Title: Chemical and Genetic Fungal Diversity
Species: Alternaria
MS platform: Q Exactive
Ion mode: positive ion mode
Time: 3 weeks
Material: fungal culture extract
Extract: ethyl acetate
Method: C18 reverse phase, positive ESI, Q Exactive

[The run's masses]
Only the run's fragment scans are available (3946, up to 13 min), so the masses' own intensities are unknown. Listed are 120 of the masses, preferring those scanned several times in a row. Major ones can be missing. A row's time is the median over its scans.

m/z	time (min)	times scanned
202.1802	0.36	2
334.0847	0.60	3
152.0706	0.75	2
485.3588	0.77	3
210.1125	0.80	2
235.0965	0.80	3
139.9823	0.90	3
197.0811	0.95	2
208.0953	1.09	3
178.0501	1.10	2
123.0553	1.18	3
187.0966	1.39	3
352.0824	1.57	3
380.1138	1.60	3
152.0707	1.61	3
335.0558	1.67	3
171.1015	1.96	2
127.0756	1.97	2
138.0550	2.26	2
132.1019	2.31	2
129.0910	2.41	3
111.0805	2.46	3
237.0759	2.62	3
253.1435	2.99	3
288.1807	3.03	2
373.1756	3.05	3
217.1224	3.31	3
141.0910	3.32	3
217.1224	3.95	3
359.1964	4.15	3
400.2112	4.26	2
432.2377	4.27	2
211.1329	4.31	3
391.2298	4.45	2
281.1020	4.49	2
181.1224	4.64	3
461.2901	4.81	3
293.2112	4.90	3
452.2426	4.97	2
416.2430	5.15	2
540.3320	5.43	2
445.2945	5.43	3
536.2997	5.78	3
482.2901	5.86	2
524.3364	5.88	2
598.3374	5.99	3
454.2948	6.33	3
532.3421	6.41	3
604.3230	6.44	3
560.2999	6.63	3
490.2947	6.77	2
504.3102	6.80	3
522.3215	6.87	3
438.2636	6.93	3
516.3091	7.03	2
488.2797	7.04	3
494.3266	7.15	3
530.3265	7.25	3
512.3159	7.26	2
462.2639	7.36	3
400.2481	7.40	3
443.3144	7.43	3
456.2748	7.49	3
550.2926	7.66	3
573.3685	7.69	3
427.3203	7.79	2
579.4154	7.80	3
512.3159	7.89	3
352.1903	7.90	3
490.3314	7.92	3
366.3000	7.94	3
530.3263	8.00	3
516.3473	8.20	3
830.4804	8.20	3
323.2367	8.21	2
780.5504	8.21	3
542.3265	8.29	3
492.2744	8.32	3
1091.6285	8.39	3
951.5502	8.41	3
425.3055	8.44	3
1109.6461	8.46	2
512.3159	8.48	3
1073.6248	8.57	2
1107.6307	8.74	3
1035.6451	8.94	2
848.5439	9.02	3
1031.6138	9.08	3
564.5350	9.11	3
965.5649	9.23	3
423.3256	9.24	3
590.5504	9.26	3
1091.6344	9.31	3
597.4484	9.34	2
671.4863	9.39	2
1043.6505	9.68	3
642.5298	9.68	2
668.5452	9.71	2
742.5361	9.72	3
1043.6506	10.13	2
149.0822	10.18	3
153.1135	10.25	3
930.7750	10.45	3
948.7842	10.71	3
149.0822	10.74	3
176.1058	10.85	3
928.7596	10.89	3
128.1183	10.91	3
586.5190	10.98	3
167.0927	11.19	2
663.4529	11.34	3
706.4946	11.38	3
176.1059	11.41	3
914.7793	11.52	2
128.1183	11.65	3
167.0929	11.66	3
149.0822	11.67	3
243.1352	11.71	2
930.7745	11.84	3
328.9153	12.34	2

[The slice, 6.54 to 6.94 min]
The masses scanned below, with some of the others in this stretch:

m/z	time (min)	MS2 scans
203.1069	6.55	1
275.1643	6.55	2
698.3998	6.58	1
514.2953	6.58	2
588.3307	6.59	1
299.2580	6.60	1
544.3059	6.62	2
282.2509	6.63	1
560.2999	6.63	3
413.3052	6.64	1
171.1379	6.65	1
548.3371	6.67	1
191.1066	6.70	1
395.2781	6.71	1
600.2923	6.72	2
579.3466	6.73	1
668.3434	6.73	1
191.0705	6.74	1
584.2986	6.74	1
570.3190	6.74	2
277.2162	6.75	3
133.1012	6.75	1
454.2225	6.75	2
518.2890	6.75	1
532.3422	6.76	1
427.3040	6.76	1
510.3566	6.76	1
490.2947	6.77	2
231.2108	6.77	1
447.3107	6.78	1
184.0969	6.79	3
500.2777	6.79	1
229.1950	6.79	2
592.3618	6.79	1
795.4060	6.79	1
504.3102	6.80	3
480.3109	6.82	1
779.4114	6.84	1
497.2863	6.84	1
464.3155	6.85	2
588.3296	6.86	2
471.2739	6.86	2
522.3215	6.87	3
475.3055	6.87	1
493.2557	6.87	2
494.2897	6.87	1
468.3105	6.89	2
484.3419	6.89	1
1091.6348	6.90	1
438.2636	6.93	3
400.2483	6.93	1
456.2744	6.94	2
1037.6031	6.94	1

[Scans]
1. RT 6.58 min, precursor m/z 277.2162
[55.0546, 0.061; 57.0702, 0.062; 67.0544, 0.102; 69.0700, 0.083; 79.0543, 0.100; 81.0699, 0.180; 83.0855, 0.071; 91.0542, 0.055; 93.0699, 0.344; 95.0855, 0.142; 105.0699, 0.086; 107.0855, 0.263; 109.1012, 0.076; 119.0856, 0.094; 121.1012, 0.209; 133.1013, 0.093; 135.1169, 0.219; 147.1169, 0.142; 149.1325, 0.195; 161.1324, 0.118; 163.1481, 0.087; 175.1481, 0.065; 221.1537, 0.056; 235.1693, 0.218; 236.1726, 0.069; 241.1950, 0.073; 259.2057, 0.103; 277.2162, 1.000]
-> Ion formula C18H29O2+; adduct and structure open.
Assigned peaks:
- 55.0546 C4H7+
- 57.0702 C4H9+
- 67.0544 C5H7+
- 69.0700 C5H9+
- 79.0543 C6H7+ loss of C12H22O2
- 81.0699 C6H9+ loss of C12H20O2
- 83.0855 C6H11+ loss of C12H18O2
- 91.0542 C7H7+ loss of C11H22O2
- 93.0699 C7H9+ loss of C11H20O2
- 95.0855 C7H11+ loss of C11H18O2
- 105.0699 C8H9+ loss of C10H20O2
- 107.0855 C8H11+ loss of C10H18O2
- 109.1012 C8H13+ loss of C10H16O2
- 119.0856 C9H11+ loss of C9H18O2
- 149.1325 C11H17+ loss of C7H12O2
- 161.1324 C12H17+ loss of C6H12O2
- 163.1481 C12H19+ loss of C6H10O2
- 175.1481 C13H19+ loss of C5H10O2
- 221.1537 C14H21O2+ loss of C4H8
- 235.1693 C15H23O2+ loss of C3H6
- 241.1950 C18H25+ loss of 2 H2O
- 259.2057 C18H27O+ loss of H2O
- 277.2162 precursor

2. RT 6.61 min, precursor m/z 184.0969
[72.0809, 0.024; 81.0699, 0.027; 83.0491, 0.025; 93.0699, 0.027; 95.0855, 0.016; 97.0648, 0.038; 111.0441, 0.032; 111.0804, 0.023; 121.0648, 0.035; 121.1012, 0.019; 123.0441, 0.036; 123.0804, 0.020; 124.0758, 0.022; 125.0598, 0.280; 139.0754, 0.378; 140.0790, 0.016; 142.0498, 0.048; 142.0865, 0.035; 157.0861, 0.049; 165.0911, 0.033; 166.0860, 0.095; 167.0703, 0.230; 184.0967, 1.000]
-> Likely formula C9H13NO3 ([M+H]+, ion C9H14NO3+).
Structure candidates for C9H13NO3 [M+H]+, most likely first:
- 3-Aipta, CC(=O)C1=C(O)C(C(C)C)NC1=O, p=15%
- none of these, p=85%
Assigned peaks:
- 72.0809 C4H10N+ loss of C5H4O3
- 81.0699 C6H9+ loss of C3H5NO3
- 83.0491 C5H7O+ loss of C4H7NO2
- 93.0699 C7H9+ loss of C2H5NO3
- 95.0855 C7H11+ loss of C2H3NO3
- 97.0648 C6H9O+ loss of C3H5NO2
- 111.0441 C6H7O2+ loss of C3H7NO
- 111.0804 C7H11O+ loss of C2H3NO2
- 121.0648 C8H9O+ loss of CH5NO2
- 123.0441 C7H7O2+ loss of C2H7NO
- 123.0804 C8H11O+ loss of CH3NO2
- 124.0758 C7H10NO+ loss of C2H4O2
- 125.0598 C7H9O2+ loss of C2H5NO
- 139.0754 C8H11O2+ loss of CH3NO
- 142.0498 C6H8NO3+ loss of C3H6
- 142.0865 C7H12NO2+ loss of C2H2O
- 157.0861 C8H13O3+ loss of HCN
- 166.0860 C9H12NO2+ loss of H2O
- 167.0703 C9H11O3+ loss of NH3
- 184.0967 precursor

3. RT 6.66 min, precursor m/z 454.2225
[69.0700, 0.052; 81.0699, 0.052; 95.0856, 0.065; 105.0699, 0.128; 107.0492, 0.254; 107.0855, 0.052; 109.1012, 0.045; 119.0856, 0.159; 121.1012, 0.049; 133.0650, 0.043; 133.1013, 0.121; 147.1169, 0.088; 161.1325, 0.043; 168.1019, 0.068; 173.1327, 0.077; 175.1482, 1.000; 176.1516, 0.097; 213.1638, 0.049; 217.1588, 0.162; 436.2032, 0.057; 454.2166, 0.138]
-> Ion formula C26H32NO6+; adduct and structure open.
Assigned peaks:
- 69.0700 C5H9+
- 81.0699 C6H9+
- 95.0856 C7H11+
- 105.0699 C8H9+
- 107.0492 C7H7O+
- 107.0855 C8H11+
- 109.1012 C8H13+
- 119.0856 C9H11+
- 133.0650 C9H9O+
- 161.1325 C12H17+
- 168.1019 C9H14NO2+
- 173.1327 C13H17+
- 175.1482 C13H19+
- 213.1638 C16H21+
- 217.1588 C15H21O+

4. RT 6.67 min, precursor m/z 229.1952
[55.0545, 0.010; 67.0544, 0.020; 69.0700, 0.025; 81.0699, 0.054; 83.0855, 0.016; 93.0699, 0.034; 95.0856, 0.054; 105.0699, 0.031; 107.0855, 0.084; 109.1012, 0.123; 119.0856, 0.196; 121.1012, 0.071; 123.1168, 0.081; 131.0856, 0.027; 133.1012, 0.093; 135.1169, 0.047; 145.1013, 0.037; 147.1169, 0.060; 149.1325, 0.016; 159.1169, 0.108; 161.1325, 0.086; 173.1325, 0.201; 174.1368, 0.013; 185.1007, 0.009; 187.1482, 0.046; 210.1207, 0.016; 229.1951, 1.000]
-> Ion formula C17H25+; adduct and structure open. May be an in-source fragment.
Assigned peaks:
- 55.0545 C4H7+ loss of C13H18
- 67.0544 C5H7+ loss of C12H18
- 69.0700 C5H9+ loss of C12H16
- 81.0699 C6H9+ loss of C11H16
- 83.0855 C6H11+ loss of C11H14
- 93.0699 C7H9+ loss of C10H16
- 95.0856 C7H11+ loss of C10H14
- 105.0699 C8H9+ loss of C9H16
- 107.0855 C8H11+ loss of C9H14
- 109.1012 C8H13+ loss of C9H12
- 119.0856 C9H11+ loss of C8H14
- 123.1168 C9H15+ loss of C8H10
- 131.0856 C10H11+ loss of C7H14
- 145.1013 C11H13+ loss of C6H12
- 149.1325 C11H17+ loss of C6H8
- 159.1169 C12H15+ loss of C5H10
- 161.1325 C12H17+ loss of C5H8
- 173.1325 C13H17+ loss of C4H8
- 187.1482 C14H19+ loss of C3H6
- 229.1951 precursor

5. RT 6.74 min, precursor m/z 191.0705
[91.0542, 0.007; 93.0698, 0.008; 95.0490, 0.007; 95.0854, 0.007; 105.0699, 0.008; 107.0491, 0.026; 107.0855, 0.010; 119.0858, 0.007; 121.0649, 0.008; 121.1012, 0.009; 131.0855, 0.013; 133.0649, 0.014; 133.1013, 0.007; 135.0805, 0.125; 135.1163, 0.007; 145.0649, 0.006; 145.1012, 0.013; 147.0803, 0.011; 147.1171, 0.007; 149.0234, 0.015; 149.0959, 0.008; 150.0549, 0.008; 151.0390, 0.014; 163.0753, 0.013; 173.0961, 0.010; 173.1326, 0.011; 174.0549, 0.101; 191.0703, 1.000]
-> Probably not a sample metabolite as such: calcium adduct ion, CaC5H15N2O3+.

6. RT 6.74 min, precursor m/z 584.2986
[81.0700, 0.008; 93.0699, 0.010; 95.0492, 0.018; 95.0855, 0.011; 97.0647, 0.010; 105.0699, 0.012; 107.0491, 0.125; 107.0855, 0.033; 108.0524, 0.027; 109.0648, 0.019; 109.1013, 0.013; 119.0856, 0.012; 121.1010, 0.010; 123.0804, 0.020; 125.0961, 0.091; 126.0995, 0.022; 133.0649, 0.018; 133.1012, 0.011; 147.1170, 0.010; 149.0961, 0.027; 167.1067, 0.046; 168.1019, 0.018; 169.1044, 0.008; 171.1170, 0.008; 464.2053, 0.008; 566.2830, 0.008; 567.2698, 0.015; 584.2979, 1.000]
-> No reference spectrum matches. Tentative formulas, best first: C29H47NO9P+ 0.77; C31H42N3O8+ 0.10. If C29H47NO9P+: fragments: 567.2698 C29H44O9P+, 464.2053 C20H35NO9P+, 171.1170 C13H15+, 168.1019 C9H14NO2+, 167.1067 C10H15O2+, 149.0961 C10H13O+, 133.0649 C9H9O+, 125.0961 C8H13O+, 123.0804 C8H11O+, 119.0856 C9H11+, 109.1013 C8H13+, 109.0648 C7H9O+, 107.0855 C8H11+, 107.0491 C7H7O+, 105.0699 C8H9+, 97.0647 C6H9O+, 95.0855 C7H11+, 95.0492 C6H7O+, 93.0699 C7H9+, 81.0700 C6H9+.

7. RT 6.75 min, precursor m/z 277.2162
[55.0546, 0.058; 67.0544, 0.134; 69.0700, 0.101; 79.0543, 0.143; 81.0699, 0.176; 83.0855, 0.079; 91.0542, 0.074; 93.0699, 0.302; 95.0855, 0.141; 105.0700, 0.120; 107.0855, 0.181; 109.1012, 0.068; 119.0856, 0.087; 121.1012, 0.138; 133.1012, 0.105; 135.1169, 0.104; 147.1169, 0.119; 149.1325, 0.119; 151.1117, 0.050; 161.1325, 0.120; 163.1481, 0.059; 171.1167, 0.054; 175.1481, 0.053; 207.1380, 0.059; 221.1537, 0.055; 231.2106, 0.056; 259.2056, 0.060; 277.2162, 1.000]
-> Ion formula C18H29O2+; adduct and structure open.
Assigned peaks:
- 55.0546 C4H7+
- 67.0544 C5H7+
- 69.0700 C5H9+
- 79.0543 C6H7+ loss of C12H22O2
- 81.0699 C6H9+ loss of C12H20O2
- 83.0855 C6H11+ loss of C12H18O2
- 91.0542 C7H7+ loss of C11H22O2
- 93.0699 C7H9+ loss of C11H20O2
- 95.0855 C7H11+ loss of C11H18O2
- 105.0700 C8H9+ loss of C10H20O2
- 107.0855 C8H11+ loss of C10H18O2
- 109.1012 C8H13+ loss of C10H16O2
- 119.0856 C9H11+ loss of C9H18O2
- 149.1325 C11H17+ loss of C7H12O2
- 151.1117 C10H15O+ loss of C8H14O
- 161.1325 C12H17+ loss of C6H12O2
- 163.1481 C12H19+ loss of C6H10O2
- 175.1481 C13H19+ loss of C5H10O2
- 207.1380 C13H19O2+ loss of C5H10
- 221.1537 C14H21O2+ loss of C4H8
- 231.2106 C17H27+ loss of CH2O2
- 259.2056 C18H27O+ loss of H2O
- 277.2162 precursor

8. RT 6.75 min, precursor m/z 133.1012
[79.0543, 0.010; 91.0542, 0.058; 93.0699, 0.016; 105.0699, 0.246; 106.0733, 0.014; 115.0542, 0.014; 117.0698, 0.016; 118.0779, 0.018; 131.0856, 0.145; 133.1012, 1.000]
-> Ion formula C10H13+; adduct and structure open.
Assigned peaks:
- 79.0543 C6H7+ loss of C4H6
- 91.0542 C7H7+ loss of C3H6
- 93.0699 C7H9+ loss of C3H4
- 105.0699 C8H9+ loss of C2H4
- 117.0698 C9H9+ loss of CH4

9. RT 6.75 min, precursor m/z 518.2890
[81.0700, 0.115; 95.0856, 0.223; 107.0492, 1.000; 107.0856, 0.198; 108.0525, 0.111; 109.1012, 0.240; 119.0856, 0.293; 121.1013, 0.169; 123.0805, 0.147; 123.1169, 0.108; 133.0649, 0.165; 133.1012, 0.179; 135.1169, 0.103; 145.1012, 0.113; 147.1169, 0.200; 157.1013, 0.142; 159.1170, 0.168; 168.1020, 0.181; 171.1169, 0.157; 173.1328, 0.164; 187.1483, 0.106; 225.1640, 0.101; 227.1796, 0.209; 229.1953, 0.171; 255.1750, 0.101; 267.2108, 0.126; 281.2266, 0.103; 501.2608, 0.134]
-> Likely formula C32H39NO5 ([M+H]+, ion C32H40NO5+).
Structure candidates for C32H39NO5 [M+H]+, most likely first:
- C=CC1(C)C=C(C)C2C3C(Oc4ccc(cc4)CC4(O)NC(=O)C5(OC45)C(=O)C31)C1C(C)CC(C)CC21C, p=18%
- none of these, p=82%
Assigned peaks:
- 81.0700 C6H9+
- 95.0856 C7H11+
- 107.0492 C7H7O+
- 107.0856 C8H11+
- 109.1012 C8H13+
- 119.0856 C9H11+
- 123.0805 C8H11O+
- 123.1169 C9H15+
- 133.0649 C9H9O+
- 145.1012 C11H13+
- 157.1013 C12H13+
- 159.1170 C12H15+
- 168.1020 C9H14NO2+
- 171.1169 C13H15+
- 173.1328 C13H17+
- 187.1483 C14H19+
- 225.1640 C17H21+
- 227.1796 C17H23+
- 229.1953 C17H25+
- 255.1750 C18H23O+
- 267.2108 C20H27+
- 281.2266 C21H29+

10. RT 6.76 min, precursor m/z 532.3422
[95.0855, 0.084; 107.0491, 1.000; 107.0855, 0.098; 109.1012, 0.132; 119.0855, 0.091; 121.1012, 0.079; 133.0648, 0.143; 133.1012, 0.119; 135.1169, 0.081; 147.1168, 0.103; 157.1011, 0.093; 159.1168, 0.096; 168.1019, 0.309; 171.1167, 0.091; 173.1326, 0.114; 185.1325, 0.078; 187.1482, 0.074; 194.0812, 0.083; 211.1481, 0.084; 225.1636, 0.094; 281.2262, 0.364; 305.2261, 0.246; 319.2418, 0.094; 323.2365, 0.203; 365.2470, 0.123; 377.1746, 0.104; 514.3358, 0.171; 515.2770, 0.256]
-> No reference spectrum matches. Tentative formulas, best first: C34H46NO4+ 0.67. If C34H46NO4+: fragment formulas: 377.1746 C24H25O4+, 365.2470 C25H33O2+, 323.2365 C23H31O+, 319.2418 C24H31+, 305.2261 C23H29+, 281.2262 C21H29+, 225.1636 C17H21+, 211.1481 C16H19+, 194.0812 C10H12NO3+, 187.1482 C14H19+, 185.1325 C14H17+, 173.1326 C13H17+, 171.1167 C13H15+, 168.1019 C9H14NO2+, 159.1168 C12H15+, 157.1011 C12H13+, 133.0648 C9H9O+, 119.0855 C9H11+, 109.1012 C8H13+, 107.0855 C8H11+, 107.0491 C7H7O+, 95.0855 C7H11+.

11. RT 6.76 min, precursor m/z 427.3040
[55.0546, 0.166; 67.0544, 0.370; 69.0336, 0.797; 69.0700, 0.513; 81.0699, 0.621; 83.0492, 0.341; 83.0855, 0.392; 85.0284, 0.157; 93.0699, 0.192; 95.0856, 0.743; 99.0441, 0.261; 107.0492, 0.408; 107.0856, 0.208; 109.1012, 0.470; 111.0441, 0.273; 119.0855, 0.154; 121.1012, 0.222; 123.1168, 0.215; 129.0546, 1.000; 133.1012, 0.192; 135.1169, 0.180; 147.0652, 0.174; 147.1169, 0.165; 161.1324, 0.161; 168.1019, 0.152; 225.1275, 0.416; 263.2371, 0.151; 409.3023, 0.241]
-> Likely formula C24H42O6 ([M+H]+, ion C24H43O6+). Class: Fatty Acyls.
Structure candidates for C24H42O6 [M+H]+, most likely first:
- CCCCCC=CCC=CCCCCCCCC(=O)OCC(O)C1OCC(O)C1O, p=19%
- CCCCCC=CCC=CCCCCCCCC(=O)OC(CO)C1OCC(O)C1O, p=4%
- CCCCCCC(O)CC=CCCCCCCCC(=O)OC1COC2C(O)COC12, p=4%
- none of these, p=73%
Assigned peaks:
- 55.0546 C4H7+
- 67.0544 C5H7+
- 69.0336 C4H5O+
- 69.0700 C5H9+
- 81.0699 C6H9+
- 83.0492 C5H7O+
- 83.0855 C6H11+
- 85.0284 C4H5O2+
- 93.0699 C7H9+
- 95.0856 C7H11+
- 99.0441 C5H7O2+
- 107.0492 C7H7O+
- 107.0856 C8H11+
- 109.1012 C8H13+
- 111.0441 C6H7O2+
- 119.0855 C9H11+
- 123.1168 C9H15+
- 129.0546 C6H9O3+
- 147.0652 C6H11O4+
- 161.1324 C12H17+
- 225.1275 C16H17O+
- 263.2371 C18H31O+ loss of C6H12O5

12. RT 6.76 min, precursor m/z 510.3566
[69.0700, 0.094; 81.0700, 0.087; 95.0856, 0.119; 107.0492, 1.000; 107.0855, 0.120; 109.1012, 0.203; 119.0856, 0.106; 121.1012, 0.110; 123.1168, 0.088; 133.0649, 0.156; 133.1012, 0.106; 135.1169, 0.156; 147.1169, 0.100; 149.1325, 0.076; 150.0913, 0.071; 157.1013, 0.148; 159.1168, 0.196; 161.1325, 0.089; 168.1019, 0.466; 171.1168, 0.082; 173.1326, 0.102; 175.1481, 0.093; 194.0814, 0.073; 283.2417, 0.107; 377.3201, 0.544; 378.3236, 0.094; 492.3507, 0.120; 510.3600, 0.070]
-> Best ion formula, uncertain: C32H48NO4+.
Assigned peaks:
- 69.0700 C5H9+
- 81.0700 C6H9+
- 95.0856 C7H11+
- 107.0492 C7H7O+
- 107.0855 C8H11+
- 109.1012 C8H13+
- 119.0856 C9H11+
- 123.1168 C9H15+
- 133.0649 C9H9O+
- 149.1325 C11H17+
- 150.0913 C9H12NO+
- 157.1013 C12H13+
- 159.1168 C12H15+
- 161.1325 C12H17+
- 168.1019 C9H14NO2+
- 171.1168 C13H15+
- 173.1326 C13H17+
- 175.1481 C13H19+
- 194.0814 C10H12NO3+
- 283.2417 C21H31+
- 377.3201 C28H41+ loss of C4H7NO4
- 510.3600 precursor

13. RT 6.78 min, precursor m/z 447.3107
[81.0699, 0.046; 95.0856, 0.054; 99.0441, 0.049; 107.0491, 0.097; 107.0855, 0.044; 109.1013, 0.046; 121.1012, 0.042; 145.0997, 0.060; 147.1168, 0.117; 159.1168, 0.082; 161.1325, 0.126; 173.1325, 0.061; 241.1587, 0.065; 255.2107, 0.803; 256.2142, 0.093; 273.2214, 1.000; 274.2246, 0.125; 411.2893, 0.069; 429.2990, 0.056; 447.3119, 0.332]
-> Ion formula C27H43O5+; adduct and structure open.
Assigned peaks:
- 81.0699 C6H9+
- 95.0856 C7H11+
- 99.0441 C5H7O2+
- 107.0491 C7H7O+
- 107.0855 C8H11+
- 109.1013 C8H13+
- 159.1168 C12H15+
- 161.1325 C12H17+
- 173.1325 C13H17+
- 241.1587 C17H21O+
- 255.2107 C19H27+ loss of C8H16O5
- 273.2214 C19H29O+ loss of C8H14O4
- 411.2893 C27H39O3+ loss of 2 H2O
- 429.2990 C27H41O4+ loss of H2O
- 447.3119 precursor

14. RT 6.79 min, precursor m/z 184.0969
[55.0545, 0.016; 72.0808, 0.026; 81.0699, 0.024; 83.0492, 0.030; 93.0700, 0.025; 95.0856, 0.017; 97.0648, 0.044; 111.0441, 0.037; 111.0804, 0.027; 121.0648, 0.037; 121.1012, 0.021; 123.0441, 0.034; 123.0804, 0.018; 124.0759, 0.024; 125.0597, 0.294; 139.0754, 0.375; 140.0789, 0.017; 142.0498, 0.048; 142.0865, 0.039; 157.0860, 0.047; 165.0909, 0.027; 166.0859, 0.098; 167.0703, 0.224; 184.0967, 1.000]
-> Likely formula C9H13NO3 ([M+H]+, ion C9H14NO3+).
Structure candidates for C9H13NO3 [M+H]+, most likely first:
- 3-Aipta, CC(=O)C1=C(O)C(C(C)C)NC1=O, p=15%
- none of these, p=85%
Assigned peaks:
- 55.0545 C4H7+ loss of C5H7NO3
- 72.0808 C4H10N+ loss of C5H4O3
- 81.0699 C6H9+ loss of C3H5NO3
- 83.0492 C5H7O+ loss of C4H7NO2
- 93.0700 C7H9+ loss of C2H5NO3
- 95.0856 C7H11+ loss of C2H3NO3
- 97.0648 C6H9O+ loss of C3H5NO2
- 111.0441 C6H7O2+ loss of C3H7NO
- 111.0804 C7H11O+ loss of C2H3NO2
- 121.0648 C8H9O+ loss of CH5NO2
- 123.0441 C7H7O2+ loss of C2H7NO
- 123.0804 C8H11O+ loss of CH3NO2
- 124.0759 C7H10NO+ loss of C2H4O2
- 125.0597 C7H9O2+ loss of C2H5NO
- 139.0754 C8H11O2+ loss of CH3NO
- 142.0498 C6H8NO3+ loss of C3H6
- 142.0865 C7H12NO2+ loss of C2H2O
- 157.0860 C8H13O3+ loss of HCN
- 166.0859 C9H12NO2+ loss of H2O
- 167.0703 C9H11O3+ loss of NH3
- 184.0967 precursor

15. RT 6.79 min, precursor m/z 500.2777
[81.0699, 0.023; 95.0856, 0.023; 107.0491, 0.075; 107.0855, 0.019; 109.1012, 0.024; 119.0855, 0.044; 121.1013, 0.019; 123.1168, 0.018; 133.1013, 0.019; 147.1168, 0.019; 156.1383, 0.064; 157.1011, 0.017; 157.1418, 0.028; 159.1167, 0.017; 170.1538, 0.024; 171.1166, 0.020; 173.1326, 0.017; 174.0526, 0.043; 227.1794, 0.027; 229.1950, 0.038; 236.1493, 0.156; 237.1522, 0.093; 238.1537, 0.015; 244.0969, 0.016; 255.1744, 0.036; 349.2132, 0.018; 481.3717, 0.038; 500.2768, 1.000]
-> Comes out with scan 9, and together they fit one molecule, C32H39NO5, as [M+H]+ there and [M+H-H2O]+ here. So this ion is probably C32H38NO4+.
Assigned peaks:
- 81.0699 C6H9+
- 95.0856 C7H11+
- 107.0491 C7H7O+
- 107.0855 C8H11+
- 109.1012 C8H13+
- 119.0855 C9H11+
- 123.1168 C9H15+
- 156.1383 C9H18NO+
- 157.1011 C12H13+
- 159.1167 C12H15+
- 170.1538 C10H20NO+
- 171.1166 C13H15+
- 173.1326 C13H17+
- 227.1794 C17H23+
- 229.1950 C17H25+
- 237.1522 C17H19N+•
- 244.0969 C14H14NO3+
- 255.1744 C18H23O+
- 500.2768 precursor

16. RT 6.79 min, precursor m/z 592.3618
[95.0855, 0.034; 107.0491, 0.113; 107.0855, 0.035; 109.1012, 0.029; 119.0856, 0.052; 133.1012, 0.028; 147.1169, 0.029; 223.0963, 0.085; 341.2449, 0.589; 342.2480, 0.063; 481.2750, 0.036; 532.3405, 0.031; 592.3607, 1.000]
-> Best ion formula, uncertain: C34H51NNaO6+. Another ion of the same compound would help confirm this.
Assigned peaks:
- 95.0855 C7H11+
- 107.0491 C7H7O+
- 107.0855 C8H11+
- 109.1012 C8H13+
- 119.0856 C9H11+
- 223.0963 C12H15O4+
- 341.2449 C21H34NaO2+
- 532.3405 C32H47NNaO4+ loss of C2H4O2
- 592.3607 precursor

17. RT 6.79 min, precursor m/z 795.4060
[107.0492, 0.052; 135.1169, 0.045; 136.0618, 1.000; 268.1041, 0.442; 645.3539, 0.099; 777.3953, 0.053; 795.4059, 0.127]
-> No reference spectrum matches. Formula: undetermined. Low-mass fragments fit 136.0618 C5H6N5+, 107.0492 C7H7O+.

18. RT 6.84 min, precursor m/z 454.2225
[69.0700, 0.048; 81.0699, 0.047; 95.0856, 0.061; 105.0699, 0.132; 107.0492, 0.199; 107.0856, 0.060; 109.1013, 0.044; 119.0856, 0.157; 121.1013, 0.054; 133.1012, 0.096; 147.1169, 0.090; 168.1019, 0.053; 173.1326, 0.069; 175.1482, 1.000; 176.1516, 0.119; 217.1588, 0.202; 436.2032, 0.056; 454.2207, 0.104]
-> Ion formula C26H32NO6+; adduct and structure open.
Assigned peaks:
- 69.0700 C5H9+
- 81.0699 C6H9+
- 95.0856 C7H11+
- 105.0699 C8H9+
- 107.0492 C7H7O+
- 107.0856 C8H11+
- 109.1013 C8H13+
- 119.0856 C9H11+
- 168.1019 C9H14NO2+
- 173.1326 C13H17+
- 175.1482 C13H19+
- 217.1588 C15H21O+
- 454.2207 precursor

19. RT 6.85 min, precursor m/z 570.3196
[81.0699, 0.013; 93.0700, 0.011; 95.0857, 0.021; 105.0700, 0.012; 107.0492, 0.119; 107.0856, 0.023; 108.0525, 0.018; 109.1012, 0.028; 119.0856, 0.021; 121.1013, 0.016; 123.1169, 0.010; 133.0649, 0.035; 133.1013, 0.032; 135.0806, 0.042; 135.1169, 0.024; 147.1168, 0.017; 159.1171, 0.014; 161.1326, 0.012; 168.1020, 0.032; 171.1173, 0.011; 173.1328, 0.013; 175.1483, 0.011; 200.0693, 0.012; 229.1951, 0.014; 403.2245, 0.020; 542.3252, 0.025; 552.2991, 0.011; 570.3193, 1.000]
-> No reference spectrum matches. Formula: undetermined. Mass differences fit CO to 542.3252. Low-mass fragments fit 173.1328 C13H17+, 171.1173 C13H15+, 168.1020 C9H14NO2+, 161.1326 C12H17+, 159.1171 C12H15+, 135.0806 C9H11O+, 123.1169 C9H15+, 119.0856 C9H11+, 109.1012 C8H13+, 107.0856 C8H11+, 107.0492 C7H7O+, 105.0700 C8H9+, 95.0857 C7H11+, 93.0700 C7H9+, 81.0699 C6H9+.

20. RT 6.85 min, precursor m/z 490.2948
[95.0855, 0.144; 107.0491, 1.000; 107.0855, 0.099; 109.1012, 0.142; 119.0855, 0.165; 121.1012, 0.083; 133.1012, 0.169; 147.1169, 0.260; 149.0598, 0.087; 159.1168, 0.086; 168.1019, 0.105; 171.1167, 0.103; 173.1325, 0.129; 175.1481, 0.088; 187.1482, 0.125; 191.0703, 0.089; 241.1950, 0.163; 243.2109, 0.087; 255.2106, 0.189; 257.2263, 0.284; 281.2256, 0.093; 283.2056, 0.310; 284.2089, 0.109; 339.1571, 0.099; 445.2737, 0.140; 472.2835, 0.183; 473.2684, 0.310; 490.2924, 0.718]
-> Likely formula C31H39NO4 ([M+H]+, ion C31H40NO4+).
Structure candidates for C31H39NO4 [M+H]+, most likely first:
- Pyrrocidine B, C=CC1C=C(C)C2C3C(Oc4ccc(cc4)CC4(O)CC(C(=O)N4)C(=O)C13)C1C(C)CC(C)CC21C, p=47%
- none of these, p=53%
Assigned peaks:
- 95.0855 C7H11+
- 107.0491 C7H7O+
- 107.0855 C8H11+
- 109.1012 C8H13+
- 119.0855 C9H11+
- 149.0598 C9H9O2+
- 159.1168 C12H15+
- 168.1019 C9H14NO2+
- 171.1167 C13H15+
- 173.1325 C13H17+
- 175.1481 C13H19+
- 187.1482 C14H19+
- 191.0703 C11H11O3+
- 241.1950 C18H25+
- 243.2109 C18H27+
- 255.2106 C19H27+
- 257.2263 C19H29+
- 281.2256 C21H29+
- 283.2056 C20H27O+
- 445.2737 C30H37O3+ loss of CH3NO
- 472.2835 C31H38NO3+ loss of H2O
- 473.2684 C31H37O4+ loss of NH3
- 490.2924 precursor

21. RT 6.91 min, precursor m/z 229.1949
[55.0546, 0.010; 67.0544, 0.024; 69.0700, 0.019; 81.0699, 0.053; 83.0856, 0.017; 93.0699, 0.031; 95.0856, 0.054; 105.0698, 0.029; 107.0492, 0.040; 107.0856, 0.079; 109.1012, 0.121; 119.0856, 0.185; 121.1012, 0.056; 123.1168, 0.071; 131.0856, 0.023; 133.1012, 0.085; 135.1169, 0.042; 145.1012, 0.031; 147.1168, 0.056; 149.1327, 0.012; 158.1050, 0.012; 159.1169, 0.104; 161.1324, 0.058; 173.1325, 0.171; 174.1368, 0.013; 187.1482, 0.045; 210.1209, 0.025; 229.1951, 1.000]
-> Ion formula C17H25+; adduct and structure open.
Assigned peaks:
- 55.0546 C4H7+ loss of C13H18
- 67.0544 C5H7+ loss of C12H18
- 69.0700 C5H9+ loss of C12H16
- 81.0699 C6H9+ loss of C11H16
- 83.0856 C6H11+ loss of C11H14
- 93.0699 C7H9+ loss of C10H16
- 95.0856 C7H11+ loss of C10H14
- 105.0698 C8H9+ loss of C9H16
- 107.0856 C8H11+ loss of C9H14
- 109.1012 C8H13+ loss of C9H12
- 119.0856 C9H11+ loss of C8H14
- 123.1168 C9H15+ loss of C8H10
- 131.0856 C10H11+ loss of C7H14
- 145.1012 C11H13+ loss of C6H12
- 149.1327 C11H17+ loss of C6H8
- 159.1169 C12H15+ loss of C5H10
- 161.1324 C12H17+ loss of C5H8
- 173.1325 C13H17+ loss of C4H8
- 187.1482 C14H19+ loss of C3H6
- 229.1951 precursor

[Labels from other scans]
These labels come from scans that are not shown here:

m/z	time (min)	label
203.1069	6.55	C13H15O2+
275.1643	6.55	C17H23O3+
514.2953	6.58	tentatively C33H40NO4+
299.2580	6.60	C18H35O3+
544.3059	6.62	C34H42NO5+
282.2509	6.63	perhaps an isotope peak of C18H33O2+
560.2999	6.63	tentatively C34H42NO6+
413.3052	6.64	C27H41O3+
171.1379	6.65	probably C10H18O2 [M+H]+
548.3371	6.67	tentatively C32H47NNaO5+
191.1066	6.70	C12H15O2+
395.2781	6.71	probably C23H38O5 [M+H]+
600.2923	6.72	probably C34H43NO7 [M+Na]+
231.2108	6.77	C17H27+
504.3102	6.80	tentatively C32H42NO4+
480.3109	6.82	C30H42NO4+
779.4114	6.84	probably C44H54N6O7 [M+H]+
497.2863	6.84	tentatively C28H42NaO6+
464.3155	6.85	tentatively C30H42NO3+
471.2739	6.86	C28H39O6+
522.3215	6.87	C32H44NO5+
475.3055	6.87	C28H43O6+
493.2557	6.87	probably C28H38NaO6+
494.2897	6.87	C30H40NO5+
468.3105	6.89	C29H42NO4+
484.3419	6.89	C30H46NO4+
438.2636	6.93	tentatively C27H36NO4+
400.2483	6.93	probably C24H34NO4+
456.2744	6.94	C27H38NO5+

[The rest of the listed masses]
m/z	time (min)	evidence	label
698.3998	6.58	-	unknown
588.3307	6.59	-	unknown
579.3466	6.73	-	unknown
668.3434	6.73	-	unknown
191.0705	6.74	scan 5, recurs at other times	probably a calcium adduct ion (perhaps background, or a peak's tail)
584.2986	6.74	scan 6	unknown
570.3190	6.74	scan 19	unknown
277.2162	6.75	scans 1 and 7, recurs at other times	C18H29O2+ (perhaps background, or a peak's tail)
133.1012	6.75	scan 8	C10H13+
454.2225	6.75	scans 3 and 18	C26H32NO6+
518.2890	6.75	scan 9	probably C32H39NO5 [M+H]+
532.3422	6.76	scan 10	unknown
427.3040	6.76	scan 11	probably C24H42O6 [M+H]+
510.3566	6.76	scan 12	tentatively C32H48NO4+
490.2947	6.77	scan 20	probably C31H39NO4 [M+H]+
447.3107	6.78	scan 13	C27H43O5+
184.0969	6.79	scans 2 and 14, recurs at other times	probably C9H13NO3 [M+H]+ (perhaps background, or a peak's tail)
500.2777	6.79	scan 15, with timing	probably [M+H-H2O]+ of the molecule that gives 518.2890 (C32H39NO5)
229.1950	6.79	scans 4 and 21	C17H25+
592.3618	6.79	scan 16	tentatively C34H51NNaO6+
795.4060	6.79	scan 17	unknown
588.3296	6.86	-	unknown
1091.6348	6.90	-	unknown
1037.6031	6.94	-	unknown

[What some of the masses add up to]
- At 6.75 min, 2 masses probably come from one molecule, C32H39NO5: 518.2890 [M+H]+ and 500.2777 [M+H-H2O]+.